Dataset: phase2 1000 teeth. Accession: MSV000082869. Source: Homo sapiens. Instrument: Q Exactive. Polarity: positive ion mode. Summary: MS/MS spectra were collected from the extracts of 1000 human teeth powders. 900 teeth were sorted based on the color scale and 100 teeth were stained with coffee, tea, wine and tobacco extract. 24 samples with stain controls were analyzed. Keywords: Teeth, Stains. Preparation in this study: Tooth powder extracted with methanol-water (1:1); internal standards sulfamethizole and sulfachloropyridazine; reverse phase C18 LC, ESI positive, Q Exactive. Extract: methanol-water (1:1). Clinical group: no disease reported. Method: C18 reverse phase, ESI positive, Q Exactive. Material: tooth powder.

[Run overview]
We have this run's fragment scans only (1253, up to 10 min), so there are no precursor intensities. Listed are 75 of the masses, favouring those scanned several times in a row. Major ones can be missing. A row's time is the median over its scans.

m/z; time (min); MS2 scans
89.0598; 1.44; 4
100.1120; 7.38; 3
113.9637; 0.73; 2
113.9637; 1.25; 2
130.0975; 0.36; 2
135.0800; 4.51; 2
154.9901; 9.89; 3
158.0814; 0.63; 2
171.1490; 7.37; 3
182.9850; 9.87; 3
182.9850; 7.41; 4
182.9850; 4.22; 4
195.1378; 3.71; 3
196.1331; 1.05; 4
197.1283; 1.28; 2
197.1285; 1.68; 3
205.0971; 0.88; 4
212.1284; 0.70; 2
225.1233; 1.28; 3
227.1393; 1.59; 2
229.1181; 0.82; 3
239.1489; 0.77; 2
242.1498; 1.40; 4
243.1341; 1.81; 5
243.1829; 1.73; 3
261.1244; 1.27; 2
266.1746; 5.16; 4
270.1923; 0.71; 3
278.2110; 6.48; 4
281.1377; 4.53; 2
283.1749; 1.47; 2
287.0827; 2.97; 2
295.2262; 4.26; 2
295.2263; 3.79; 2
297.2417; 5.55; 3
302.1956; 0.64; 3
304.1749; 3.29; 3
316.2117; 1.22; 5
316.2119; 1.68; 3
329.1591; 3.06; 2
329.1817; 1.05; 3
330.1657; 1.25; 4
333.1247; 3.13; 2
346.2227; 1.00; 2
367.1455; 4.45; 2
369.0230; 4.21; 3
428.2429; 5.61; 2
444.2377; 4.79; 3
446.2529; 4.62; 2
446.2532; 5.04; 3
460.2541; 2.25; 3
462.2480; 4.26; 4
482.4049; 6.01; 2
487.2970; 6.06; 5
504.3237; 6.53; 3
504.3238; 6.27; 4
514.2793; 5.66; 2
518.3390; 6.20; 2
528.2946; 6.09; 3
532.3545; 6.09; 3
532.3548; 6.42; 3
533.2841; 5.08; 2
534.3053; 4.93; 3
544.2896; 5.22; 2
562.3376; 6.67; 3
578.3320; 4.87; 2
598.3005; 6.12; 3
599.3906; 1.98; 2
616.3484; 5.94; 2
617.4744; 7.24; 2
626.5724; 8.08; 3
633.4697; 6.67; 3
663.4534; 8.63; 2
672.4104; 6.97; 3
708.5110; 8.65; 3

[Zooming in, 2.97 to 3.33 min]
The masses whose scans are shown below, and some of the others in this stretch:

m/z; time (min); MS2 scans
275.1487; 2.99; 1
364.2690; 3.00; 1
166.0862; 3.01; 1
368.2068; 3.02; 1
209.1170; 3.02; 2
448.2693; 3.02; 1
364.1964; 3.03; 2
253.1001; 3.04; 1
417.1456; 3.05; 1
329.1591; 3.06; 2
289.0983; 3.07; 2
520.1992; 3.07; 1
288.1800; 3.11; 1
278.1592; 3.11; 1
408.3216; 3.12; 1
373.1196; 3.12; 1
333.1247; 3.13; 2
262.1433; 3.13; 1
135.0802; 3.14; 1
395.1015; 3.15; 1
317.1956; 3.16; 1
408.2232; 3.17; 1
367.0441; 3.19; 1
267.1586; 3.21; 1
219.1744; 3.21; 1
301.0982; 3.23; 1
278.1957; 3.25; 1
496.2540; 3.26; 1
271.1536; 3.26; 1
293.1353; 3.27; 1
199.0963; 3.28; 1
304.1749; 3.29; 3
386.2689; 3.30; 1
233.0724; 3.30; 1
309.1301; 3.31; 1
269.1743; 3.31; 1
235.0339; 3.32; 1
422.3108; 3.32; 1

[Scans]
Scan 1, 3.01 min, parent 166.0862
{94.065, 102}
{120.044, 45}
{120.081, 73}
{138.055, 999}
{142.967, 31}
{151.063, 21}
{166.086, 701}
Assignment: Tentatively benzocaine, CCOC(=O)c1ccc(N)cc1 (C9H11NO2, [M+H]+).
Peak assignments: 166.086 C9H12NO2+ (precursor); 138.055 C7H8NO2+ loss of C2H4; 120.081 C8H10N+ loss of CH2O2; 120.044 C7H6NO+ loss of C2H6O; 94.065 C6H8N+ loss of C3H4O2
Structure candidates for C9H11NO2 [M+H]+, most likely first: benzocaine, CCOC(=O)c1ccc(N)cc1, p=67%; Ethyl 3-aminobenzoate, CCOC(=O)c1cccc(N)c1, p=10%; not listed, p=23%

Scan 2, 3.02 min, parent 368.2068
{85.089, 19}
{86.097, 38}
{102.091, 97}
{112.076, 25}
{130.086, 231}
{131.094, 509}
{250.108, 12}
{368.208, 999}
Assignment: Tentative composition C19H30NO6+. This scan alone may not settle the call.
Peak assignments: 368.208 C19H30NO6+ (precursor); 130.086 C6H12NO2+; 112.076 C6H10NO+; 102.091 C5H12NO+; 86.097 C5H12N+

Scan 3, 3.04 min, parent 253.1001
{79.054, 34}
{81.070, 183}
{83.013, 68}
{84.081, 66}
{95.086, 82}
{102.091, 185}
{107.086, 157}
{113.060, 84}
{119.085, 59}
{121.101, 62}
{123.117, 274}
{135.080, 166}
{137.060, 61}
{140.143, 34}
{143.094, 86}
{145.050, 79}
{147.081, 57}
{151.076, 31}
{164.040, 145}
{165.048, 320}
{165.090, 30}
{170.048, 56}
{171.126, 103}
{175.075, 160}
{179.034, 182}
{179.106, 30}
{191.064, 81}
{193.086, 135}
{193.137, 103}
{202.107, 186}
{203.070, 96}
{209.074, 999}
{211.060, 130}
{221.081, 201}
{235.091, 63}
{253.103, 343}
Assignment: Tentative composition C12H17N2O2S+.
Peak assignments: 253.103 C12H17N2O2S+ (precursor); 235.091 C12H15N2OS+ loss of H2O; 209.074 C10H13N2OS+ loss of C2H4O; 191.064 C10H11N2S+ loss of C2H6O2; 175.075 C11H11O2+ loss of CH6N2S; 165.048 C8H9N2S+ loss of C4H8O2; 164.040 C8H8N2S+•; 147.081 C10H11O+; 137.060 C8H9O2+; 135.080 C9H11O+; 123.117 C9H15+; 121.101 C9H13+; 119.085 C9H11+; 113.060 C6H9O2+; 107.086 C8H11+; 102.091 C5H12NO+; 95.086 C7H11+; 84.081 C5H10N+; 83.013 C4H3O2+; 81.070 C6H9+

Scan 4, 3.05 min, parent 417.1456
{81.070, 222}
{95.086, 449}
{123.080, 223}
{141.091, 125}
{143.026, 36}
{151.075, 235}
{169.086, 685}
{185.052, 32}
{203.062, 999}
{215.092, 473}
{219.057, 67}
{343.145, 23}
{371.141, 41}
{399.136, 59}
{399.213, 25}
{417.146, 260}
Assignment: Ranked ion formulas (unconfirmed): C22H26O6P+, score 0.66; C23H26ClO5+, score 0.08. Assuming C22H26O6P+: fragment formulas: 399.136 C22H24O5P+, 371.141 C21H24O4P+, 169.086 C9H13O3+, 151.075 C9H11O2+, 141.091 C8H13O2+, 123.080 C8H11O+, 95.086 C7H11+, 81.070 C6H9+.

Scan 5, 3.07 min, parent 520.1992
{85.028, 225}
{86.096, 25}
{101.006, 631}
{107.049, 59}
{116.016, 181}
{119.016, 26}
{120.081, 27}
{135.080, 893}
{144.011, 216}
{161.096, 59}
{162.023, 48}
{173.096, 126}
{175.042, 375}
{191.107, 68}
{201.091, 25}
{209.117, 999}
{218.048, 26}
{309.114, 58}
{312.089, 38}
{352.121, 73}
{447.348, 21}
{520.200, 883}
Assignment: Ranked ion formulas (unconfirmed): C26H34NO8S+, score 0.65. Assuming C26H34NO8S+: assigned ions: 352.121 C17H22NO5S+, 309.114 C16H21O4S+, 209.117 C12H17O3+, 191.107 C12H15O2+, 175.042 C7H11O3S+, 173.096 C12H13O+, 162.023 C5H8NO3S+, 161.096 C11H13O+, 135.080 C9H11O+, 107.049 C7H7O+, 101.006 C4H5OS+, 85.028 C4H5O2+.

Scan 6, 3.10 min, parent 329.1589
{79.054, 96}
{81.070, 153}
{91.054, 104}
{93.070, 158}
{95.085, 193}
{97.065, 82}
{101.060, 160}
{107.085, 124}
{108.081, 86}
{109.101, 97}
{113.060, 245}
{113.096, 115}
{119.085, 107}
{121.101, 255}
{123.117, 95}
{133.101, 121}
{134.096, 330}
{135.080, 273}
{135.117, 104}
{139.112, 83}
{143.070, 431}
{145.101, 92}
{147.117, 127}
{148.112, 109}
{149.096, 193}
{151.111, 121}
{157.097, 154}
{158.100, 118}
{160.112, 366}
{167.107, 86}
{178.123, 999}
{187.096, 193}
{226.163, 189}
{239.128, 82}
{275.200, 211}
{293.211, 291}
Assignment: Tentative composition C16H25O7+. This ion alone may not settle the call.
Peak assignments: 239.128 C13H19O4+ loss of C3H6O3; 187.096 C9H15O4+; 167.107 C10H15O2+; 151.111 C10H15O+; 149.096 C10H13O+; 147.117 C11H15+; 145.101 C11H13+; 143.070 C7H11O3+; 139.112 C9H15O+; 135.117 C10H15+; 135.080 C9H11O+; 133.101 C10H13+; 123.117 C9H15+; 121.101 C9H13+; 119.085 C9H11+; 113.096 C7H13O+; 113.060 C6H9O2+; 109.101 C8H13+; 107.085 C8H11+; 101.060 C5H9O2+; 97.065 C6H9O+; 95.085 C7H11+; 93.070 C7H9+; 91.054 C7H7+; 81.070 C6H9+; 79.054 C6H7+

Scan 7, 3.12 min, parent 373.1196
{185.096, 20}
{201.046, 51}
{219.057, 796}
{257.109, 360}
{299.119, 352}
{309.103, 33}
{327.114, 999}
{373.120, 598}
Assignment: Precursor loses CH2O2 to 327.114, C2H2O3 to 299.119. Ranked ion formulas (unconfirmed): C20H22O5P+, score 0.83; C21H22ClO4+, score 0.14.

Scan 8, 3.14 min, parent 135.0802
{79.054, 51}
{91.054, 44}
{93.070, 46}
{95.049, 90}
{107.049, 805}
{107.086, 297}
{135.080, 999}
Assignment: Ion formula C9H11O+; adduct and structure open.
Peak assignments: 135.080 C9H11O+ (precursor); 107.086 C8H11+ loss of CO; 107.049 C7H7O+ loss of C2H4; 95.049 C6H7O+ loss of C3H4; 93.070 C7H9+ loss of C2H2O; 91.054 C7H7+ loss of C2H4O; 79.054 C6H7+ loss of C3H4O

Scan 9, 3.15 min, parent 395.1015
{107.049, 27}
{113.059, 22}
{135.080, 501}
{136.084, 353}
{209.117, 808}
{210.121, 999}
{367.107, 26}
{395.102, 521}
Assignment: Ranked ion formulas (unconfirmed): C16H19N4O6S+, score 0.73. Top candidate: [M+H]+ of C16H18N4O6S. Assuming C16H19N4O6S+: fragments: 209.117 C12H17O3+, 135.080 C9H11O+.

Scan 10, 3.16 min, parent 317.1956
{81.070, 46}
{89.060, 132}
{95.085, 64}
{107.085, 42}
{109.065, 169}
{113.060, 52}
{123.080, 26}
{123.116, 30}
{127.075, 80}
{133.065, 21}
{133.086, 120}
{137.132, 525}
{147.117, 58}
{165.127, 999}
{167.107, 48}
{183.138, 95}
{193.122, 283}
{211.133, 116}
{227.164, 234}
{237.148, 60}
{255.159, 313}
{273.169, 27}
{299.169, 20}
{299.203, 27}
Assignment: C16H29O6+; most likely C16H28O6 as [M+H]+. No structure assigned.
Peak assignments: 255.159 C14H23O4+ loss of C2H6O2; 237.148 C14H21O3+; 227.164 C13H23O3+ loss of C3H6O3; 211.133 C12H19O3+; 183.138 C11H19O2+; 167.107 C10H15O2+; 165.127 C11H17O+; 147.117 C11H15+; 137.132 C10H17+; 133.086 C6H13O3+; 127.075 C7H11O2+; 113.060 C6H9O2+; 109.065 C7H9O+; 107.085 C8H11+; 95.085 C7H11+; 89.060 C4H9O2+; 81.070 C6H9+

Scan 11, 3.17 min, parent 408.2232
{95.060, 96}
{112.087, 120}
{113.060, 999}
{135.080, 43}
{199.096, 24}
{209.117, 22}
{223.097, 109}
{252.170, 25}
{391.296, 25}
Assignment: By mass alone: 113.060 C6H9O2+, 112.087 C5H10N3+, 95.060 C5H7N2+.

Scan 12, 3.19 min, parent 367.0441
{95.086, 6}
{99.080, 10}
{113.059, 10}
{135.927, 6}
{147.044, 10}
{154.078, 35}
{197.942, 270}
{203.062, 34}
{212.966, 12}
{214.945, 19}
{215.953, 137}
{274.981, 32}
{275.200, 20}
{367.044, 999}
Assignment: Reads as inorganic or metal-containing ion.

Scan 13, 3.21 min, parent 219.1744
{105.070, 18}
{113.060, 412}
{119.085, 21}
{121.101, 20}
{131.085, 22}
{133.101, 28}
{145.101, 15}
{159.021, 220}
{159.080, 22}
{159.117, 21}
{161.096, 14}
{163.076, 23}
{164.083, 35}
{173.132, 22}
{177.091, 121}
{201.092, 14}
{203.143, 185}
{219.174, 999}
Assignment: Tentative composition C15H23O+.

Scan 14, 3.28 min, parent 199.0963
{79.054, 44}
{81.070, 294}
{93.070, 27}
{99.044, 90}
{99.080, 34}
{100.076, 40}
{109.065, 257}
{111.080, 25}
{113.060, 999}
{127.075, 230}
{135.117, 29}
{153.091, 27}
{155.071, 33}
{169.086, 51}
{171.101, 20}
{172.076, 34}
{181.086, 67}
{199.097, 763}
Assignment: Ion formula C10H15O4+; adduct and structure open.
Peak assignments: 199.097 C10H15O4+ (precursor); 181.086 C10H13O3+ loss of H2O; 169.086 C9H13O3+ loss of CH2O; 127.075 C7H11O2+ loss of C3H4O2; 113.060 C6H9O2+ loss of C4H6O2; 109.065 C7H9O+ loss of C3H6O3; 99.044 C5H7O2+; 81.070 C6H9+; 79.054 C6H7+

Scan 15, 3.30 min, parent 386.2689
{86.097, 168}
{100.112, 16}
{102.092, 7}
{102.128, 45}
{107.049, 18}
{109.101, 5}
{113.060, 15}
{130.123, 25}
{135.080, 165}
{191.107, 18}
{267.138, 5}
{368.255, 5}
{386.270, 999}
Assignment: Ion formula C24H36NO3+; adduct and structure open.
Peak assignments: 386.270 C24H36NO3+ (precursor); 191.107 C12H15O2+; 135.080 C9H11O+; 130.123 C7H16NO+; 113.060 C6H9O2+; 107.049 C7H7O+; 102.128 C6H16N+; 102.092 C5H12NO+; 100.112 C6H14N+; 86.097 C5H12N+

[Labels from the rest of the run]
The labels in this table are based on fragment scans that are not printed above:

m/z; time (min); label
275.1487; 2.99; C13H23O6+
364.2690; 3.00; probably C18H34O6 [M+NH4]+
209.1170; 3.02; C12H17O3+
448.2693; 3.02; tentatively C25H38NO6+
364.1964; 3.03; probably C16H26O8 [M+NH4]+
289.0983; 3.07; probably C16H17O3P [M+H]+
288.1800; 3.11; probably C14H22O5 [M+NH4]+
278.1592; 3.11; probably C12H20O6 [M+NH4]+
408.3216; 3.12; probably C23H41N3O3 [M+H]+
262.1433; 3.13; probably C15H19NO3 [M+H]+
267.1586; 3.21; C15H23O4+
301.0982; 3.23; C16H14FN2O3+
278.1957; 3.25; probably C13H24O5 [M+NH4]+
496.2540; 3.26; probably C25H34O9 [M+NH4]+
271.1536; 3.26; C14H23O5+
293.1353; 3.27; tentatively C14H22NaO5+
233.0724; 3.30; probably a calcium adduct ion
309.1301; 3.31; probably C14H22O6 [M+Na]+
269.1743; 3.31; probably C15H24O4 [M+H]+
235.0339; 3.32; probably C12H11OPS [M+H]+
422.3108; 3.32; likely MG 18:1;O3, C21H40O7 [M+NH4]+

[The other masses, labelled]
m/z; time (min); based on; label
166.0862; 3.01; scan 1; tentatively benzocaine, C9H11NO2 [M+H]+
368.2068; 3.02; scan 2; tentatively C19H30NO6+
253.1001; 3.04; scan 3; tentatively C12H17N2O2S+
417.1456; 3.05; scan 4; unknown
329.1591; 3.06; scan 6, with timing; probably [M+H-H2O]+ of the molecule that gives 364.1964 (C16H26O8)
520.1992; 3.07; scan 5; unknown
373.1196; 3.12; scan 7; unknown
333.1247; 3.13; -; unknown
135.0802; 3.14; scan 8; C9H11O+
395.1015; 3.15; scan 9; unknown
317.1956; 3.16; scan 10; probably C16H28O6 [M+H]+
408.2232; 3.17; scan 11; unknown
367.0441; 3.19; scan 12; probably an inorganic or metal-containing ion
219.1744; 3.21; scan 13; tentatively C15H23O+
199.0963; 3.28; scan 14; C10H15O4+
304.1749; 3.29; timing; probably [M+NH4]+ of the molecule that gives 309.1301 (C14H22O6)
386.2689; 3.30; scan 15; C24H36NO3+

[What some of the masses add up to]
- At 3.03 min, 2 masses probably come from one molecule, C16H26O8: 364.1964 [M+NH4]+ and 329.1591 [M+H-H2O]+.
- At 3.31 min, 2 masses probably come from one molecule, C14H22O6: 309.1301 [M+Na]+ and 304.1749 [M+NH4]+.